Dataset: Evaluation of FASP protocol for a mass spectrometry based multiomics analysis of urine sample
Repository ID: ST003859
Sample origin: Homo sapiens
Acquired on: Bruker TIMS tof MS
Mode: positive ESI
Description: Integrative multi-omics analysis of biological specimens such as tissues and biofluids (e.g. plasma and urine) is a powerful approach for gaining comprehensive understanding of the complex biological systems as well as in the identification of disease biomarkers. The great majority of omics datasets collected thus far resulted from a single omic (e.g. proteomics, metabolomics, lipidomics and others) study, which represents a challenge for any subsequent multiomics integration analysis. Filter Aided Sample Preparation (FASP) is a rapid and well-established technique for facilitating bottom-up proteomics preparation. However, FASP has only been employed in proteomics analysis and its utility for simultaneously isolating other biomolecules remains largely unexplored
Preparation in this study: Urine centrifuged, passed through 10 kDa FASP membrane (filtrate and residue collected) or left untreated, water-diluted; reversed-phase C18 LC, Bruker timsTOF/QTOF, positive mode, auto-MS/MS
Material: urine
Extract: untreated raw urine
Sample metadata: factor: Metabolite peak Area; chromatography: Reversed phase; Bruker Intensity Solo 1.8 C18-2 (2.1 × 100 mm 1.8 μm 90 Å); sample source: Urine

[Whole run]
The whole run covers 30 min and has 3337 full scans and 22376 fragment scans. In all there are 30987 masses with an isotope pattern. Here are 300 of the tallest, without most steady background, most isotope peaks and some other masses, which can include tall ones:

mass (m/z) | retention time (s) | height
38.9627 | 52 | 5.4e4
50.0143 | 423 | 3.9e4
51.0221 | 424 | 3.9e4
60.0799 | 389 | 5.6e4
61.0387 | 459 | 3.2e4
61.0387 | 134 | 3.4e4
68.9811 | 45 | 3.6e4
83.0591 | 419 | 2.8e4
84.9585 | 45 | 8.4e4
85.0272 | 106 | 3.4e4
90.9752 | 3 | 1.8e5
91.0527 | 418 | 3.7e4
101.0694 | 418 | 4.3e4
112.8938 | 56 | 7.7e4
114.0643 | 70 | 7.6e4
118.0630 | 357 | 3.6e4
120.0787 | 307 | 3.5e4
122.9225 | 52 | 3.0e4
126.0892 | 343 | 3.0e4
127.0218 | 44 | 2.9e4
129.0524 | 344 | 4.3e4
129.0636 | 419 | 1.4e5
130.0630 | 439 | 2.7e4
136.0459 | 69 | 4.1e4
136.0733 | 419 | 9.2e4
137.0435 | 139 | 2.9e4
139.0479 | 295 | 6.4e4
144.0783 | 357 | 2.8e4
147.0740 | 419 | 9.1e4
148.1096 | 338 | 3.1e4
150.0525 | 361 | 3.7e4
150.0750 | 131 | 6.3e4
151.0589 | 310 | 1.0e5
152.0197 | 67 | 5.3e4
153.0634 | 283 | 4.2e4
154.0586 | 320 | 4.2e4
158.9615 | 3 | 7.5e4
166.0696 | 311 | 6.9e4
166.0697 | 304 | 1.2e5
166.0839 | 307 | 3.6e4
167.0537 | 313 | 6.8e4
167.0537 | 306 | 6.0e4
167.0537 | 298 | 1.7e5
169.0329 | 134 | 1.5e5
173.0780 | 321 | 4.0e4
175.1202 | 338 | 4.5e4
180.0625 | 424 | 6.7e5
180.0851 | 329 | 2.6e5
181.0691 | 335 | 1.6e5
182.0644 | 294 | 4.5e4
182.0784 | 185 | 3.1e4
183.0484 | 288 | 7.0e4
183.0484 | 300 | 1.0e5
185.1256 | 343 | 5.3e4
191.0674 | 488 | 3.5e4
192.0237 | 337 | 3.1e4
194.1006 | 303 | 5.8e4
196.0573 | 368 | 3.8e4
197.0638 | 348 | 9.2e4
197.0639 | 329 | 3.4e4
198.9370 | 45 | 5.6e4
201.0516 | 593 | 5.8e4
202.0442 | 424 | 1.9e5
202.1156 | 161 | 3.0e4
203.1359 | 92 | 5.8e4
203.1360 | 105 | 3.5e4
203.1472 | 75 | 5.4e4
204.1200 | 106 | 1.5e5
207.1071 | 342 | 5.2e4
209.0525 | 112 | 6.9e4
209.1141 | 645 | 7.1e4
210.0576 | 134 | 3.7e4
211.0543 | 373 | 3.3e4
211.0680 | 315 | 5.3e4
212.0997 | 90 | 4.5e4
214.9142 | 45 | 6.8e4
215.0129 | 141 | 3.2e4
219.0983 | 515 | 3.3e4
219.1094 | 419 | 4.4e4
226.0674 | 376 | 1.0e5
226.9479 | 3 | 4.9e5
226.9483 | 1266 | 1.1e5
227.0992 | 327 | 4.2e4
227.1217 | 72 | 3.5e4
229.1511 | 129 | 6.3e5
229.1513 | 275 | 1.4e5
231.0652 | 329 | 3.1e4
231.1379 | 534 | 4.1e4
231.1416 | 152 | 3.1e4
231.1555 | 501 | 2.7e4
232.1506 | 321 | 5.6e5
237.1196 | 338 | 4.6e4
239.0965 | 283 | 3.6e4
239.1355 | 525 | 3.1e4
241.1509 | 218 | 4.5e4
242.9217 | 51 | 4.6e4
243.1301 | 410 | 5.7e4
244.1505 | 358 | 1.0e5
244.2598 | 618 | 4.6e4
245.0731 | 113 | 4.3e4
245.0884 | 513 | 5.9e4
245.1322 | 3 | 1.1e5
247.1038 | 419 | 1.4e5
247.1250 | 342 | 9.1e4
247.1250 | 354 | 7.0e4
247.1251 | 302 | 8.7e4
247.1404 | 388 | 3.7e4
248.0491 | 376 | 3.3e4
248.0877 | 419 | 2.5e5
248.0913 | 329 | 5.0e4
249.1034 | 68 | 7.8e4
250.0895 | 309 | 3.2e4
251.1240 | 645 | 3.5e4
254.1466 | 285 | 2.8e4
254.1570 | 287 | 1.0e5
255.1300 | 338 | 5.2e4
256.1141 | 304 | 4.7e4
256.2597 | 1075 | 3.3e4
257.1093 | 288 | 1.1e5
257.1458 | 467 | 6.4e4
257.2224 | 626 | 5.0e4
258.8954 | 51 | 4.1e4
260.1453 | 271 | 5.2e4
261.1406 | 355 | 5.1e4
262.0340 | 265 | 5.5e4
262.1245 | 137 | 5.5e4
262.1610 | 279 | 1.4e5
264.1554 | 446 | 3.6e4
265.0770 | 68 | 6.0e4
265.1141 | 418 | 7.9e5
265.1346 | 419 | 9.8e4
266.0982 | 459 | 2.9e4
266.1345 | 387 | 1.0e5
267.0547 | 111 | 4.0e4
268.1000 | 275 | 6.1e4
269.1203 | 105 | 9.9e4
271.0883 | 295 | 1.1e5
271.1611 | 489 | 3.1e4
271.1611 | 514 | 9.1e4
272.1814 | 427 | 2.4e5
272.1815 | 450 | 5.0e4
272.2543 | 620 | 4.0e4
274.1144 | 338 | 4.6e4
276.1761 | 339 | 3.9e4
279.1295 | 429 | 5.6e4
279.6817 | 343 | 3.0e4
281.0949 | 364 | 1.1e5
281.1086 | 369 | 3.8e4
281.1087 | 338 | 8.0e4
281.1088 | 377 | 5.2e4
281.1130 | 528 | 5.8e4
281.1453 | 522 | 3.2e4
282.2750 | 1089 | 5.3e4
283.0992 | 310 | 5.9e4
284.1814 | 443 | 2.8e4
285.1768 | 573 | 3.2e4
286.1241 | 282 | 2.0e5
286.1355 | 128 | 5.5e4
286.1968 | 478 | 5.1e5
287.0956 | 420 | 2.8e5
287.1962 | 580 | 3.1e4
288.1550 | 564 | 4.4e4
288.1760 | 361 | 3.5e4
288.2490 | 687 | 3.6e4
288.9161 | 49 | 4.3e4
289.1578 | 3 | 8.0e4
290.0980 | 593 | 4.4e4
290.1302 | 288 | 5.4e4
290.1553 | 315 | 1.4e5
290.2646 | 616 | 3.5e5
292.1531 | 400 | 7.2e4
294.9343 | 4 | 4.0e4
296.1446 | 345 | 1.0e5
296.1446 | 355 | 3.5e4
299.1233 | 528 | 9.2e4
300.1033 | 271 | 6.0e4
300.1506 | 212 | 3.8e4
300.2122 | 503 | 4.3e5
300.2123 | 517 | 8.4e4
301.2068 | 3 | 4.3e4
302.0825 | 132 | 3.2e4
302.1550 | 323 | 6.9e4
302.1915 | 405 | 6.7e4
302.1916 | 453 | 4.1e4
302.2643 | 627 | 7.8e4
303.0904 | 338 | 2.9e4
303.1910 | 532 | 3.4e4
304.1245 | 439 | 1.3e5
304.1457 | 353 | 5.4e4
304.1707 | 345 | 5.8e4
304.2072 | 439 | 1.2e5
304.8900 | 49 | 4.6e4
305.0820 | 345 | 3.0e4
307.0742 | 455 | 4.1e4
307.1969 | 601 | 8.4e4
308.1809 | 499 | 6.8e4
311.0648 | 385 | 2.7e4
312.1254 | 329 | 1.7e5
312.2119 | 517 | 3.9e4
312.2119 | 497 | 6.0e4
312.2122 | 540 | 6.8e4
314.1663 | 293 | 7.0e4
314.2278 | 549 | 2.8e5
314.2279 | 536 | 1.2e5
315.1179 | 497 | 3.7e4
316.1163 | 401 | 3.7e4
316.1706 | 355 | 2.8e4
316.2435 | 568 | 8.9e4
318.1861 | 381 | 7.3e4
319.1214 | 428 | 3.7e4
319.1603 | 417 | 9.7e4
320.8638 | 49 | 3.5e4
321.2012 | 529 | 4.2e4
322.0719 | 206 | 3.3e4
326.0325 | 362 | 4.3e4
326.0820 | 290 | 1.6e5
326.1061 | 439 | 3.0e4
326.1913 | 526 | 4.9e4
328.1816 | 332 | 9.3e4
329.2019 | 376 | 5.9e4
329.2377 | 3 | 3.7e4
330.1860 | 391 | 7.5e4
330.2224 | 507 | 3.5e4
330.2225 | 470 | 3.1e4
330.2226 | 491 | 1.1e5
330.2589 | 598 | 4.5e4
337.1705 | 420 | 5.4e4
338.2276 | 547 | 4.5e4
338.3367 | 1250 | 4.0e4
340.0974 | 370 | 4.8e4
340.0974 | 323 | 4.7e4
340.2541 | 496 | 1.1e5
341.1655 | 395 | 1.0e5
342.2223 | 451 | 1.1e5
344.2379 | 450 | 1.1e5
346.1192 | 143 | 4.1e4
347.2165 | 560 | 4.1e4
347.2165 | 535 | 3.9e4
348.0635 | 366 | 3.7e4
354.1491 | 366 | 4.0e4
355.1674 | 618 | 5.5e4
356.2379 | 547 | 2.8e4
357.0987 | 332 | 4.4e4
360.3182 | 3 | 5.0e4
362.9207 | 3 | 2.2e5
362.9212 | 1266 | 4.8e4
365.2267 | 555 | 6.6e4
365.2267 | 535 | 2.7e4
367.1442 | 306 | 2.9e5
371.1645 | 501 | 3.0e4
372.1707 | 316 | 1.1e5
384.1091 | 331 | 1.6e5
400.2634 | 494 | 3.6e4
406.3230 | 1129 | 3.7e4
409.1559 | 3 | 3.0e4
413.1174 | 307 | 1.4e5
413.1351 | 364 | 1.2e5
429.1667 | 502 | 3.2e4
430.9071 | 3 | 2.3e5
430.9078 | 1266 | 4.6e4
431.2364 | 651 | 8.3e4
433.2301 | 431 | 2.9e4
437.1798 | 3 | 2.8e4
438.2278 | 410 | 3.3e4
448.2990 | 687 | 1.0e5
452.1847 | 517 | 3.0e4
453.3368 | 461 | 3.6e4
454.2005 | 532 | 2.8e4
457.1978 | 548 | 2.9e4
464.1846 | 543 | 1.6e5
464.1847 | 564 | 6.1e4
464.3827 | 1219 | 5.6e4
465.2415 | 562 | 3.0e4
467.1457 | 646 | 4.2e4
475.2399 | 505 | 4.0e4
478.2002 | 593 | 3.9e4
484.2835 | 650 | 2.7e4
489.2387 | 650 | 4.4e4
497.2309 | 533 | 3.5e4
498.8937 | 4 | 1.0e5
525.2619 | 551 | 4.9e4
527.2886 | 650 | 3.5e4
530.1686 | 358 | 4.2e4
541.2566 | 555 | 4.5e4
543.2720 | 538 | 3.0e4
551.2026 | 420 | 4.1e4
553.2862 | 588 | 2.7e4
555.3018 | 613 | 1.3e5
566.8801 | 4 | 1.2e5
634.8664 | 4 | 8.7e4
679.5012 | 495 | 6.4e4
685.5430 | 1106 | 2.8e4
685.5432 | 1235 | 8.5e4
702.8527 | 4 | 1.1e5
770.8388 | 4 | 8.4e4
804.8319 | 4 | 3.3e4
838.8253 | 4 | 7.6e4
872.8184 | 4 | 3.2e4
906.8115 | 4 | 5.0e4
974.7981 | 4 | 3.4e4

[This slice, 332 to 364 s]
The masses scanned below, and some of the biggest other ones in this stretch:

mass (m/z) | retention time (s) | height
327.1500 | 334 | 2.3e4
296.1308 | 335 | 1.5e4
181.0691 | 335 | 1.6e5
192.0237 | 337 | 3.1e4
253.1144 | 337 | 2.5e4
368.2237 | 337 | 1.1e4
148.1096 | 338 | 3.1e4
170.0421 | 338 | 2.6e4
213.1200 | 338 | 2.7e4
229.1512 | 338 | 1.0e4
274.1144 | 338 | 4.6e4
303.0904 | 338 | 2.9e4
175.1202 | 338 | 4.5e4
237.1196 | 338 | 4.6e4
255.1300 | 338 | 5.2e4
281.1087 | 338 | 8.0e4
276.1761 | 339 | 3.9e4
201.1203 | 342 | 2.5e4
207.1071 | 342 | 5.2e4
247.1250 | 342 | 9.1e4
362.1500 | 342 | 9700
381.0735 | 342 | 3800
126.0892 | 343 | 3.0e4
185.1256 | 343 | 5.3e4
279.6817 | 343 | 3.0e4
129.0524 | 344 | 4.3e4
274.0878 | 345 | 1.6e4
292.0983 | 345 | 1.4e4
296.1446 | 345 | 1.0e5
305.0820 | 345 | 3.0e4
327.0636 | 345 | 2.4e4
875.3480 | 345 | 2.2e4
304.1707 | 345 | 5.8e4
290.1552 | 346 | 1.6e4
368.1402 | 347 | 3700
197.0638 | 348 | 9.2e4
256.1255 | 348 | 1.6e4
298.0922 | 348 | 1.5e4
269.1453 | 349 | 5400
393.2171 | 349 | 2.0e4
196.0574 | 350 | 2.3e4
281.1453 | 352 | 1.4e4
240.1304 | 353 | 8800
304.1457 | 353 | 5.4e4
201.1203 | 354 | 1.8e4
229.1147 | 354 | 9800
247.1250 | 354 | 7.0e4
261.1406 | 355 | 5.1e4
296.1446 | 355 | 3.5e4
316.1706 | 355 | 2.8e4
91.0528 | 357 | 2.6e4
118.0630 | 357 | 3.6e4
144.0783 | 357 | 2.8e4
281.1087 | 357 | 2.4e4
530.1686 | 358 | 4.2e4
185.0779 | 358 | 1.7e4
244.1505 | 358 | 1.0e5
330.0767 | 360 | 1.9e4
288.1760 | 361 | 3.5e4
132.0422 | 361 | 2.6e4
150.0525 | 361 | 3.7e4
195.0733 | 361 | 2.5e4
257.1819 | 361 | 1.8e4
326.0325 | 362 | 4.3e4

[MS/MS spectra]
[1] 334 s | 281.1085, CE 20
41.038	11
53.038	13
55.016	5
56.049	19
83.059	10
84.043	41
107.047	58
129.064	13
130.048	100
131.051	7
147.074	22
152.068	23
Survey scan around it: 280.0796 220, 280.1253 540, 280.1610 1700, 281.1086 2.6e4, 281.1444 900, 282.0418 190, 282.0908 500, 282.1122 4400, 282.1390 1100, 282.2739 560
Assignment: Ion formula probably C11H18N2NaO5+. This ion alone may not settle the call.
Peaks: 41.038 C3H5+; 53.038 C4H5+; 56.049 C3H6N+; 147.074 C5H11N2O3+; 152.068 C6H11NNaO2+

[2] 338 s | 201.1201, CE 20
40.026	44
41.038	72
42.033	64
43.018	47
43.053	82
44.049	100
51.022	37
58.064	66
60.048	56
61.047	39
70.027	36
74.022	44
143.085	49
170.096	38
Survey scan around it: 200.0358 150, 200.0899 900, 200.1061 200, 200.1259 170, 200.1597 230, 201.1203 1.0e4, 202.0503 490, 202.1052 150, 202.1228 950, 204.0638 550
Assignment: Ion formula probably C9H17N2O3+. A better scan would help confirm this.
Peaks: 41.038 C3H5+; 42.033 C2H4N+; 43.018 C2H3O+; 43.053 C3H7+; 44.049 C2H6N+; 51.022 C4H3+; 58.064 C3H8N+; 70.027 C3H4NO+; 74.022 C2H4NO2+

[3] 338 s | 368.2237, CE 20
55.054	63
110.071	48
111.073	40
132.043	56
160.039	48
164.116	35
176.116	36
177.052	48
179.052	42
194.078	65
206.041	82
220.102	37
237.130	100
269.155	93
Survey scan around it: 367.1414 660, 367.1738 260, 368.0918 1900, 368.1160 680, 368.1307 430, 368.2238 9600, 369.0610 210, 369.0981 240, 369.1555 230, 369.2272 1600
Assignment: By mass alone: 55.054 C4H7+. No formula scored well. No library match.

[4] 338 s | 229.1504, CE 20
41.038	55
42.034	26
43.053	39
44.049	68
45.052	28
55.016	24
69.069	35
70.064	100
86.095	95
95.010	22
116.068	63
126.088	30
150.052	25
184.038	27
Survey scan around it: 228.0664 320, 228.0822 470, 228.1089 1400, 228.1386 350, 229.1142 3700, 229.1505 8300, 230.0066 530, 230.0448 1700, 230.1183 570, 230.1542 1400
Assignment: Ion C11H21N2O3+, likely [M+H]+ of C11H20N2O3; structure open. A better scan would help confirm this.
Peaks: 41.038 C3H5+; 42.034 C2H4N+; 43.053 C3H7+; 44.049 C2H6N+; 55.016 C3H3O+; 69.069 C5H9+; 70.064 C4H8N+; 86.095 C5H12N+
Possible structures for C11H20N2O3 [M+H]+ (probability): Leucylproline, CC(C)CC(N)C(=O)N1CCCC1C(=O)O (0.13); not listed (0.87)

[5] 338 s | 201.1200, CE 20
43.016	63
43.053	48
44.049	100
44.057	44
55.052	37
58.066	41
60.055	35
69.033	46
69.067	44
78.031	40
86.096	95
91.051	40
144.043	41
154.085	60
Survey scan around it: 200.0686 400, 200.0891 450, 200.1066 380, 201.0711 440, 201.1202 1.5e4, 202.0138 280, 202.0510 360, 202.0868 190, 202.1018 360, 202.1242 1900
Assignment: Ion formula probably C9H17N2O3+. A better scan would help confirm this.
Peaks: 43.016 C2H3O+; 43.053 C3H7+; 44.049 C2H6N+; 58.066 C3H8N+; 69.033 C4H5O+; 86.096 C5H12N+; 91.051 C2H7N2O2+; 154.085 C8H12NO2+ (CH5NO lost)

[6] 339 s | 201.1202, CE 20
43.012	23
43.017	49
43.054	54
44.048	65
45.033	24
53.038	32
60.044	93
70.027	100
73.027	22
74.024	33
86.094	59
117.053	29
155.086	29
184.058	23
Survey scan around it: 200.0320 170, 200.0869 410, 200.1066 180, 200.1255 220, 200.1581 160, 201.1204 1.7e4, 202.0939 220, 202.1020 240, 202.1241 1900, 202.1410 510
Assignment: Ion formula probably C9H17N2O3+. A better scan would help confirm this.
Peaks: 43.017 C2H3O+; 43.054 C3H7+; 44.048 C2H6N+; 45.033 C2H5O+; 53.038 C4H5+; 60.044 C2H6NO+; 70.027 C3H4NO+; 73.027 C3H5O2+; 74.024 C2H4NO2+; 86.094 C5H12N+; 117.053 C5H9O3+ (C4H8N2 lost)

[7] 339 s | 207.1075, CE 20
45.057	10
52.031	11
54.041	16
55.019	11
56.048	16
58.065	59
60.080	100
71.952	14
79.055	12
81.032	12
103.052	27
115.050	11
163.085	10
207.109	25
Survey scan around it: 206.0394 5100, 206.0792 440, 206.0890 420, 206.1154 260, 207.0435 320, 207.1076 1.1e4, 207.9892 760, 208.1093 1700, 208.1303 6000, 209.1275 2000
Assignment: [M+Na]+ of C9H16N2O2; best candidate, uncertain: N-[3-(2-oxopyrrolidin-1-yl)propyl]acetamide, CC(=O)NCCCN1CCCC1=O. This ion alone may not settle the call.
Peaks: 55.019 C3H3O+; 56.048 C3H6N+; 58.065 C3H8N+; 60.080 C3H10N+; 79.055 C6H7+; 207.109 precursor

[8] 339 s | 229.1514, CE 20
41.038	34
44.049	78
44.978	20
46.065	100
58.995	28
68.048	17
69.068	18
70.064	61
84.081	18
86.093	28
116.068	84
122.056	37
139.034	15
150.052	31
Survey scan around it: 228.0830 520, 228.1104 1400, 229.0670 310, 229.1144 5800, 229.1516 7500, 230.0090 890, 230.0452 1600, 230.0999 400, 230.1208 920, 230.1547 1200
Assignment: [M+H]+ of C11H20N2O3; a weak lead is Leucylproline, CC(C)CC(N)C(=O)N1CCCC1C(=O)O or something close to it. A better scan would help confirm this.
Peaks: 41.038 C3H5+; 44.049 C2H6N+; 46.065 C2H8N+; 68.048 C4H6N+; 69.068 C5H9+; 70.064 C4H8N+; 84.081 C5H10N+
Possible structures for C11H20N2O3 [M+H]+ (probability): Leucylproline, CC(C)CC(N)C(=O)N1CCCC1C(=O)O (0.40); not listed (0.60)

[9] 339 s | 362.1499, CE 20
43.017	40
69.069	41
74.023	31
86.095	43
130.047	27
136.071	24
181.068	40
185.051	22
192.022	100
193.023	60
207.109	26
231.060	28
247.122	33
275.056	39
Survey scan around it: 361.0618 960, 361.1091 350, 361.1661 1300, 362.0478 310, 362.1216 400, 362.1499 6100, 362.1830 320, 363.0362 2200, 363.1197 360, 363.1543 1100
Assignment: Ion formula probably C14H24N3O8+. A better scan would help confirm this.
Peaks: 43.017 C2H3O+; 69.069 C5H9+; 74.023 C2H4NO2+; 86.095 C5H12N+; 136.071 C3H10N3O3+; 192.022 C4H6N3O6+; 193.023 C8H5N2O4+; 231.060 C8H11N2O6+
Possible structures for C14H23N3O8 [M+H]+ (probability): Asp-Asp-Leu, CC(C)CC(NC(=O)C(CC(=O)O)NC(=O)C(N)CC(=O)O)C(=O)O (0.11); Asp-Asp-Ile, CCC(C)C(NC(=O)C(CC(=O)O)NC(=O)C(N)CC(=O)O)C(=O)O (0.11); not listed (0.78)

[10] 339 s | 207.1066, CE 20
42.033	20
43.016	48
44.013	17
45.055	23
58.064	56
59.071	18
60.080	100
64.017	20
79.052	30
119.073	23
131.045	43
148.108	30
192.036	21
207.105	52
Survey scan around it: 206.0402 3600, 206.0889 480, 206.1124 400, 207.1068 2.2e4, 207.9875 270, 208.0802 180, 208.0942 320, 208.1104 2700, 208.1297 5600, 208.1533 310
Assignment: Losses from the precursor: C6H10O5 to 45.055. By mass alone: 43.016 C2H3O+, 42.033 C2H4N+. No formula scored well. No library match.

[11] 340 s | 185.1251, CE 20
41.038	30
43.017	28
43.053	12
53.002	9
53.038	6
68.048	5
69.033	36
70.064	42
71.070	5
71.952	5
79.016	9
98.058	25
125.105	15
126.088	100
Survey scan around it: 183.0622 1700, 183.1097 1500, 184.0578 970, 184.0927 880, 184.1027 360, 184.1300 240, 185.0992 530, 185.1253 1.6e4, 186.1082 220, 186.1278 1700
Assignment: Appears at about the same time as scan 7, and the two masses fit one molecule, C9H16N2O2, as [M+Na]+ there and [M+H]+ here. That would make the ion C9H17N2O2+.
Peaks: 41.038 C3H5+; 43.017 C2H3O+; 43.053 C3H7+; 53.002 C3HO+; 53.038 C4H5+; 68.048 C4H6N+; 69.033 C4H5O+; 70.064 C4H8N+; 79.016 C5H3O+; 98.058 C5H8NO+ (C4H9NO lost); 125.105 C7H13N2+ (C2H4O2 lost)

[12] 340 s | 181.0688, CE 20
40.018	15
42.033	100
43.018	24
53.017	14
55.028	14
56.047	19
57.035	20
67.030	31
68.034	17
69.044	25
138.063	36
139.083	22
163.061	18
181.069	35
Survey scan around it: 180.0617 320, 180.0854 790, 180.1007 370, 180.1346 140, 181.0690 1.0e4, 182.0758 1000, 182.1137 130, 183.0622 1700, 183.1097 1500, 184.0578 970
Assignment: [M+H]+ of C7H8N4O2; best candidate, uncertain: Theobromine, Cn1cnc2c1c(=O)[nH]c(=O)n2C. A better scan would help confirm this.
Peaks: 40.018 C2H2N+; 42.033 C2H4N+; 43.018 C2H3O+; 55.028 C2H3N2+; 67.030 C3H3N2+; 69.044 C3H5N2+; 163.061 C7H7N4O+ (H2O lost); 181.069 precursor
Possible structures for C7H8N4O2 [M+H]+ (probability): Theobromine, Cn1cnc2c1c(=O)[nH]c(=O)n2C (0.56); 3,4-dimethyl-2H-pyrazolo[4,3-d]pyrimidine-5,7-dione, Cc1[nH]nc2c(=O)[nH]c(=O)n(C)c12 (0.07); 3,9-dimethylpurine-2,6-dione, Cn1cnc2c(=O)[nH]c(=O)n(C)c21 (0.06); 3,7-dimethyl-9H-purine-6,8-dione, Cn1cnc(=O)c2c1[nH]c(=O)n2C (0.04); not listed (0.27)

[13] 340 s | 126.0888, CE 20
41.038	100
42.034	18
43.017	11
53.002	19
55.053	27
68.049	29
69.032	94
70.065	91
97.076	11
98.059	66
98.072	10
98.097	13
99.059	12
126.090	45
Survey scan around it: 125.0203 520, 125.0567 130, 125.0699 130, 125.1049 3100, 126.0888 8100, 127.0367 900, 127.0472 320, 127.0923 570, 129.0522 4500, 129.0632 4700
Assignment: Ion C7H12NO+, likely [M+H]+ of C7H11NO; structure open.
Peaks: 41.038 C3H5+ (C4H7NO lost); 42.034 C2H4N+ (C5H8O lost); 43.017 C2H3O+ (C5H9N lost); 53.002 C3HO+ (C4H11N lost); 55.053 C4H7+ (C3H5NO lost); 68.049 C4H6N+ (C3H6O lost); 69.032 C4H5O+ (C3H7N lost); 70.065 C4H8N+ (C3H4O lost); 98.059 C5H8NO+ (C2H4 lost); 98.097 C6H12N+ (CO lost); 126.090 precursor
Possible structures for C7H11NO [M+H]+ (probability): 1-prop-2-enylpyrrolidin-2-one, C=CCN1CCCC1=O (0.08); 2-prop-1-enyl-5,6-dihydro-4H-1,3-oxazine, CC=CC1=NCCCO1 (0.04); not listed (0.88)

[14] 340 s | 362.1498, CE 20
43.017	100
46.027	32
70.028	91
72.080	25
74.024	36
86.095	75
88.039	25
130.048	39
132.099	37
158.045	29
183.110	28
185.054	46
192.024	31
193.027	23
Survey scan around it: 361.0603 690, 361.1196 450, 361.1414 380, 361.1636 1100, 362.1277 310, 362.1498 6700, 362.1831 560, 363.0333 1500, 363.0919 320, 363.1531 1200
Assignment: Ion formula probably C14H24N3O8+. A better scan would help confirm this.
Peaks: 43.017 C2H3O+; 46.027 CH4NO+; 70.028 C3H4NO+; 72.080 C4H10N+; 74.024 C2H4NO2+; 86.095 C5H12N+; 88.039 C3H6NO2+; 130.048 C5H8NO3+; 158.045 C6H8NO4+; 183.110 C9H15N2O2+; 185.054 C7H9N2O4+; 192.024 C4H6N3O6+
Possible structures for C14H23N3O8 [M+H]+ (probability): Asp-Asp-Leu, CC(C)CC(NC(=O)C(CC(=O)O)NC(=O)C(N)CC(=O)O)C(=O)O (0.11); Asp-Asp-Ile, CCC(C)C(NC(=O)C(CC(=O)O)NC(=O)C(N)CC(=O)O)C(=O)O (0.11); not listed (0.78)

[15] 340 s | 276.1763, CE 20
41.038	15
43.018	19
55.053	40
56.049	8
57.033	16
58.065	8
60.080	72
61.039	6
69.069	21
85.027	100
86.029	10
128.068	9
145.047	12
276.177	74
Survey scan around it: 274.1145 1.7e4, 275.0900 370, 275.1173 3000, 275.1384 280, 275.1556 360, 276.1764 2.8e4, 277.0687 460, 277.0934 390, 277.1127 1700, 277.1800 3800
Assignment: Probably CAR 6:0;O, C13H25NO5, as [M+H]+.
Peaks: 41.038 C3H5+; 43.018 C2H3O+; 55.053 C4H7+; 56.049 C3H6N+; 57.033 C3H5O+; 58.065 C3H8N+; 60.080 C3H10N+; 69.069 C5H9+; 85.027 C4H5O2+; 145.047 C6H9O4+; 276.177 precursor

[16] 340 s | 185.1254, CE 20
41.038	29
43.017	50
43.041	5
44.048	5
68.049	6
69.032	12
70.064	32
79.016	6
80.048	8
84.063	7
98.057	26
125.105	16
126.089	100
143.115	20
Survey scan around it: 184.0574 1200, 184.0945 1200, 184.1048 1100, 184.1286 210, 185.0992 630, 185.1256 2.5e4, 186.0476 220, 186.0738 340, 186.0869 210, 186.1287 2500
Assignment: Appears at about the same time as scan 7, and the two masses fit one molecule, C9H16N2O2, as [M+Na]+ there and [M+H]+ here. [M+H]+ of C9H16N2O2; best candidate, uncertain: N-[3-(2-oxopyrrolidin-1-yl)propyl]acetamide, CC(=O)NCCCN1CCCC1=O.
Peaks: 41.038 C3H5+; 43.017 C2H3O+; 44.048 C2H6N+; 68.049 C4H6N+; 69.032 C4H5O+; 70.064 C4H8N+; 79.016 C5H3O+; 80.048 C5H6N+; 125.105 C7H13N2+ (C2H4O2 lost); 126.089 C7H12NO+ (C2H5NO lost)
Possible structures for C9H16N2O2 [M+H]+ (probability): N-[3-(2-oxopyrrolidin-1-yl)propyl]acetamide, CC(=O)NCCCN1CCCC1=O (0.62); 1-[3-(ethenoxyamino)propyl]pyrrolidin-2-one, C=CONCCCN1CCCC1=O (0.03); not listed (0.35)

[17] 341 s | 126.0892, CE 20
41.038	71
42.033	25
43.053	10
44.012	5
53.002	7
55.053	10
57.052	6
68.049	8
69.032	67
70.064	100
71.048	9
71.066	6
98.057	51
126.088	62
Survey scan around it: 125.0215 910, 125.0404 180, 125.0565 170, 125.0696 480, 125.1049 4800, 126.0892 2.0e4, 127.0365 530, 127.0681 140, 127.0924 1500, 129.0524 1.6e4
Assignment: Losses from the precursor: C2H4 to 98.057. By mass alone: 70.064 C4H8N+, 55.053 C4H7+, 43.053 C3H7+, 42.033 C2H4N+, 41.038 C3H5+. Tentative formulas, best first: C7H12NO+ 0.43. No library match.

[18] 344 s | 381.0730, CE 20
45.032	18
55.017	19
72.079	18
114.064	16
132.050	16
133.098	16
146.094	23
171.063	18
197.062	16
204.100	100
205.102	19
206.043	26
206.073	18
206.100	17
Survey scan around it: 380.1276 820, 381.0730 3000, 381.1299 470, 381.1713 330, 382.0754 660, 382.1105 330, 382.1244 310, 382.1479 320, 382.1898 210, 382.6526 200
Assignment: By mass alone: 114.064 C4H8N3O+, 72.079 C4H10N+, 55.017 C3H3O+, 45.032 C2H5O+. No formula scored well. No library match.

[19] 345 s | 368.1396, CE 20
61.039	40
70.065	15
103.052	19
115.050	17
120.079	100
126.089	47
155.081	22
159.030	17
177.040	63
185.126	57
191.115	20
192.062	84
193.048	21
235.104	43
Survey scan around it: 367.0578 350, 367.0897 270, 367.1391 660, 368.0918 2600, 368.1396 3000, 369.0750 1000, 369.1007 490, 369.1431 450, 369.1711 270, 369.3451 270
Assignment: By mass alone: 70.065 C4H8N+. No formula scored well. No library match. The spectrum may be mixed.

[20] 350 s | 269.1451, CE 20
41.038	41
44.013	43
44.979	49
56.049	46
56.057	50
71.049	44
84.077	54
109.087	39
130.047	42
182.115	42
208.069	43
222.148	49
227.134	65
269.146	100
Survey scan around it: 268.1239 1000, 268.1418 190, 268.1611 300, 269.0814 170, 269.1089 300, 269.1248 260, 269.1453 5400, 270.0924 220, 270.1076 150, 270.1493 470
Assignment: Losses from the precursor: C2H2O to 227.134. By mass alone: 56.049 C3H6N+, 41.038 C3H5+. No formula scored well. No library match.

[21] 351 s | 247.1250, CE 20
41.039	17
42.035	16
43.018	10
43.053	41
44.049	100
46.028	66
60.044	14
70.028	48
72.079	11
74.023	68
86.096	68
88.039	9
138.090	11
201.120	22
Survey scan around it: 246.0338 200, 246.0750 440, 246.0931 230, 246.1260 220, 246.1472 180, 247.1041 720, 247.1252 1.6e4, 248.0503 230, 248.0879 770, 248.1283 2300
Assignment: Ion C10H19N2O5+, likely [M+H]+ of C10H18N2O5; structure open.
Peaks: 41.039 C3H5+; 42.035 C2H4N+; 43.018 C2H3O+; 43.053 C3H7+; 44.049 C2H6N+; 46.028 CH4NO+; 60.044 C2H6NO+; 70.028 C3H4NO+; 72.079 C4H10N+; 74.023 C2H4NO2+; 86.096 C5H12N+; 88.039 C3H6NO2+; 138.090 C8H12NO+; 201.120 C9H17N2O3+ (CH2O2 lost)
Possible structures for C10H18N2O5 [M+H]+ (probability): beta-Aspartylleucine, CC(C)CC(NC(=O)CC(N)C(=O)O)C(=O)O (0.35); not listed (0.65)

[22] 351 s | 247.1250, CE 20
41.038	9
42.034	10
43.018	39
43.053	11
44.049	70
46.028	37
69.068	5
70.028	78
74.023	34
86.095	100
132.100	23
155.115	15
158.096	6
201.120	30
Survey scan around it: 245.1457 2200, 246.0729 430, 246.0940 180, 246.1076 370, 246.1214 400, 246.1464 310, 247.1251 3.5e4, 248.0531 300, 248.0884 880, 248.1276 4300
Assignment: Ion C10H19N2O5+, likely [M+H]+ of C10H18N2O5; structure open.
Peaks: 41.038 C3H5+; 42.034 C2H4N+; 43.018 C2H3O+; 43.053 C3H7+; 44.049 C2H6N+; 46.028 CH4NO+; 69.068 C5H9+; 70.028 C3H4NO+; 74.023 C2H4NO2+; 86.095 C5H12N+; 132.100 C6H14NO2+; 155.115 C8H15N2O+ (C2H4O4 lost); 201.120 C9H17N2O3+ (CH2O2 lost)
Possible structures for C10H18N2O5 [M+H]+ (probability): beta-Aspartylleucine, CC(C)CC(NC(=O)CC(N)C(=O)O)C(=O)O (0.35); not listed (0.65)

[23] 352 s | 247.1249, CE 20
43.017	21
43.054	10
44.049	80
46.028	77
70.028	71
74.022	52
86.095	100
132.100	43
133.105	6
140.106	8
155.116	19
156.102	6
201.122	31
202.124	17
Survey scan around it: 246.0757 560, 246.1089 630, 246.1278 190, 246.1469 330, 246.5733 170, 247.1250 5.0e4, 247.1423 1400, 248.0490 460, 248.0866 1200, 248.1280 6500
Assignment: Ion C10H19N2O5+, likely [M+H]+ of C10H18N2O5; structure open.
Peaks: 43.017 C2H3O+; 43.054 C3H7+; 44.049 C2H6N+; 46.028 CH4NO+; 70.028 C3H4NO+; 74.022 C2H4NO2+; 86.095 C5H12N+; 132.100 C6H14NO2+; 140.106 C8H14NO+; 155.116 C8H15N2O+ (C2H4O4 lost); 156.102 C8H14NO2+ (C2H5NO3 lost); 201.122 C9H17N2O3+ (CH2O2 lost)
Possible structures for C10H18N2O5 [M+H]+ (probability): beta-Aspartylleucine, CC(C)CC(NC(=O)CC(N)C(=O)O)C(=O)O (0.35); not listed (0.65)

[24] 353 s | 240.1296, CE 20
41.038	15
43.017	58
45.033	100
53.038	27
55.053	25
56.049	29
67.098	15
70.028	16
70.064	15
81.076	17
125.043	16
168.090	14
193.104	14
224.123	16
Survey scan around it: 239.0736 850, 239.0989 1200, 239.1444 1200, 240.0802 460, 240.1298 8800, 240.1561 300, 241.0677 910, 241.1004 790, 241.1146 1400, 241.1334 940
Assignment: By mass alone: 70.064 C4H8N+, 70.028 C3H4NO+, 56.049 C3H6N+, 55.053 C4H7+, 45.033 C2H5O+, 43.017 C2H3O+, 41.038 C3H5+. No formula scored well. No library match.

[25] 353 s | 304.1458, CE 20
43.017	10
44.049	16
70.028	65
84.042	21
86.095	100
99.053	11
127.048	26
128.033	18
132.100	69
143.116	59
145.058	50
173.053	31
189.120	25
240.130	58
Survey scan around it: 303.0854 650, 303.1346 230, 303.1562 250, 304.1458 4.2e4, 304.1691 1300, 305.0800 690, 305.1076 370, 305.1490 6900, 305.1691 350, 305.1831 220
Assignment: Ion C12H22N3O6+, likely [M+H]+ of C12H21N3O6; structure open.
Peaks: 43.017 C2H3O+; 44.049 C2H6N+; 70.028 C3H4NO+; 84.042 C4H6NO+; 86.095 C5H12N+; 99.053 C4H7N2O+; 127.048 C5H7N2O2+; 128.033 C5H6NO3+; 132.100 C6H14NO2+; 143.116 C7H15N2O+; 145.058 C5H9N2O3+; 173.053 C6H9N2O4+

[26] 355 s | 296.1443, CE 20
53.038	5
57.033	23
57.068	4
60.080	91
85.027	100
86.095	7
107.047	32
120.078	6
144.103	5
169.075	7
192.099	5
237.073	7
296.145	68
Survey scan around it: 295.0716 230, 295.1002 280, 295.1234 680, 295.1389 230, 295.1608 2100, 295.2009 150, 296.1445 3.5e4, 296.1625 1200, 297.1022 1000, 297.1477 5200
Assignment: The ion is C15H22NO5+.
Peaks: 53.038 C4H5+; 57.033 C3H5O+; 57.068 C4H9+; 60.080 C3H10N+; 85.027 C4H5O2+; 86.095 C5H12N+; 192.099 C11H14NO2+; 237.073 C12H13O5+ (C3H9N lost); 296.145 precursor
Possible structures for C15H21NO5 [M+H]+ (probability): 4-hydroxyphenylacetoylcarnitine, C[N+](C)(C)CC(CC(=O)[O-])OC(=O)Cc1ccc(O)cc1 (0.28); C[N+](C)(C)CC(CC(=O)[O-])OC(=O)Cc1cccc(O)c1 (in silico) (0.03); not listed (0.69)

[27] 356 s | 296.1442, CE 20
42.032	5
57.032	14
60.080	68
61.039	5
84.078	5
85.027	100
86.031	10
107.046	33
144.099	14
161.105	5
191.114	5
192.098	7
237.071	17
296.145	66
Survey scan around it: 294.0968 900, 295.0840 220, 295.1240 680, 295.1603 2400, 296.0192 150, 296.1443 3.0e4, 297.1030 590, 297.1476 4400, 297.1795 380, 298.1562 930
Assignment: The ion is C15H22NO5+.
Peaks: 42.032 C2H4N+; 57.032 C3H5O+; 60.080 C3H10N+; 85.027 C4H5O2+; 296.145 precursor
Possible structures for C15H21NO5 [M+H]+ (probability): 4-hydroxyphenylacetoylcarnitine, C[N+](C)(C)CC(CC(=O)[O-])OC(=O)Cc1ccc(O)cc1 (0.27); C[N+](C)(C)CC(CC(=O)[O-])OC(=O)Cc1cccc(O)c1 (in silico) (0.03); not listed (0.70)

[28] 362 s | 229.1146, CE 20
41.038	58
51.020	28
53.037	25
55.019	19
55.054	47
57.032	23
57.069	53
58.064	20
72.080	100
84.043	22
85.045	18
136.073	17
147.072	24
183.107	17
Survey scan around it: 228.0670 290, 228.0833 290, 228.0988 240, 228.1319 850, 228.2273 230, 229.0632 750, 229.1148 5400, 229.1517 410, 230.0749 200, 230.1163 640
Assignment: Ion formula probably C10H17N2O4+. A better scan would help confirm this.
Peaks: 41.038 C3H5+; 53.037 C4H5+; 55.019 C3H3O+; 55.054 C4H7+; 57.032 C3H5O+; 57.069 C4H9+; 58.064 C3H8N+; 72.080 C4H10N+; 84.043 C4H6NO+

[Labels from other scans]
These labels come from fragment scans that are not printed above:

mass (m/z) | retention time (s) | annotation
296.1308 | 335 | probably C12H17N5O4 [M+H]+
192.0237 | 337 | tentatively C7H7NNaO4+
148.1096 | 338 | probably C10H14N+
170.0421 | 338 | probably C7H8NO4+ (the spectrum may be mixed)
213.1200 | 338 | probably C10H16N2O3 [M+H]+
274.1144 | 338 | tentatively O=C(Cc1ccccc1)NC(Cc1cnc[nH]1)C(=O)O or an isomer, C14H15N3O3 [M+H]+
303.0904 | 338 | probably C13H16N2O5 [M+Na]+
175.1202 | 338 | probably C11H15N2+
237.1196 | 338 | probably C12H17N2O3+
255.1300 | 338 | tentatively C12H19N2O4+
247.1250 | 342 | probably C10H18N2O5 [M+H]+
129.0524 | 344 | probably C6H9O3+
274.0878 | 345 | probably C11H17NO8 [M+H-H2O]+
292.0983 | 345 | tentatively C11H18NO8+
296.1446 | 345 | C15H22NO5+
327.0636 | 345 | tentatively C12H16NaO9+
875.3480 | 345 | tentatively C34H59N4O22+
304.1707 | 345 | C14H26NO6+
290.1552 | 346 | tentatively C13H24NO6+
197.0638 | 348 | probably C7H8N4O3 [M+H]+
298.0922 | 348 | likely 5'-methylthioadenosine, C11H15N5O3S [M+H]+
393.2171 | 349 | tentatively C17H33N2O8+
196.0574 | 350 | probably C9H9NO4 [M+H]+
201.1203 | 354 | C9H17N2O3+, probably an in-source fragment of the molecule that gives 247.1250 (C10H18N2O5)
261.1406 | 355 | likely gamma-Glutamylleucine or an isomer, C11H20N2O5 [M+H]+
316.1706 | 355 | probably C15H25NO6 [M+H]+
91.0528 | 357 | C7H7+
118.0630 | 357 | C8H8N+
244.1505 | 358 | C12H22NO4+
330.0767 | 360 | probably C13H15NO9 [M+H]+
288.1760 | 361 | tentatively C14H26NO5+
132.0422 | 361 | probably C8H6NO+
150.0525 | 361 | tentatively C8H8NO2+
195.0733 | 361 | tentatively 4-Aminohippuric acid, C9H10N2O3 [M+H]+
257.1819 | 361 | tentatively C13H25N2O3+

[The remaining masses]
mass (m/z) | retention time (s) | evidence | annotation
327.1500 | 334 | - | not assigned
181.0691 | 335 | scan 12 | tentatively Theobromine, C7H8N4O2 [M+H]+
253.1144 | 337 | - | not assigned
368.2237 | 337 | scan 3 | not assigned
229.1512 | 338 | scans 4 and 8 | tentatively Leucylproline or an isomer, C11H20N2O3 [M+H]+
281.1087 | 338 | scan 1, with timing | tentatively C11H18N2NaO5+, though it may just be [M+H]+ of the molecule that gives 303.0904 (C13H16N2O5)
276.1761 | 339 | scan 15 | likely CAR 6:0;O, C13H25NO5 [M+H]+
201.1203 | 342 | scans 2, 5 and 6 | tentatively C9H17N2O3+
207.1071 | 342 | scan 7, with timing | probably [M+Na]+ of the molecule that gives 185.1256 (tentatively N-[3-(2-oxopyrrolidin-1-yl)propyl]acetamide)
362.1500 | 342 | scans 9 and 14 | tentatively C14H24N3O8+
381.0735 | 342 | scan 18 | not assigned
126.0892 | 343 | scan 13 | probably C7H11NO [M+H]+
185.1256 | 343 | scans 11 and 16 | tentatively N-[3-(2-oxopyrrolidin-1-yl)propyl]acetamide, C9H16N2O2 [M+H]+
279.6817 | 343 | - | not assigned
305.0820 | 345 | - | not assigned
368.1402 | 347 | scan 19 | not assigned
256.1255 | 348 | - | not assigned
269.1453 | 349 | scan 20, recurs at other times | not assigned (perhaps background, or a peak's tail)
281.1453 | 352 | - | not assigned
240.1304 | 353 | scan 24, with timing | probably an in-source fragment of the molecule that gives 304.1457 (C12H21N3O6)
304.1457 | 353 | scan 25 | probably C12H21N3O6 [M+H]+
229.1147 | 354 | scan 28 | tentatively C10H17N2O4+
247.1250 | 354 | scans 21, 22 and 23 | probably C10H18N2O5 [M+H]+
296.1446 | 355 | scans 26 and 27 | C15H22NO5+
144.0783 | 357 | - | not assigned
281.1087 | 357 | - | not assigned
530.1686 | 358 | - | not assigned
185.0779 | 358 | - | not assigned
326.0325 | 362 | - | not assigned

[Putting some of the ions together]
- At 343 s, 2 masses probably come from one molecule, tentatively N-[3-(2-oxopyrrolidin-1-yl)propyl]acetamide (C9H16N2O2): 185.1256 [M+H]+ and 207.1071 [M+Na]+.
- At 353 s, 2 masses probably come from one molecule, C12H21N3O6: 304.1457 [M+H]+ and 240.1304 fragment.
- At 354 s, 2 masses probably come from one molecule, C10H18N2O5: 247.1250 [M+H]+ and 201.1203 fragment.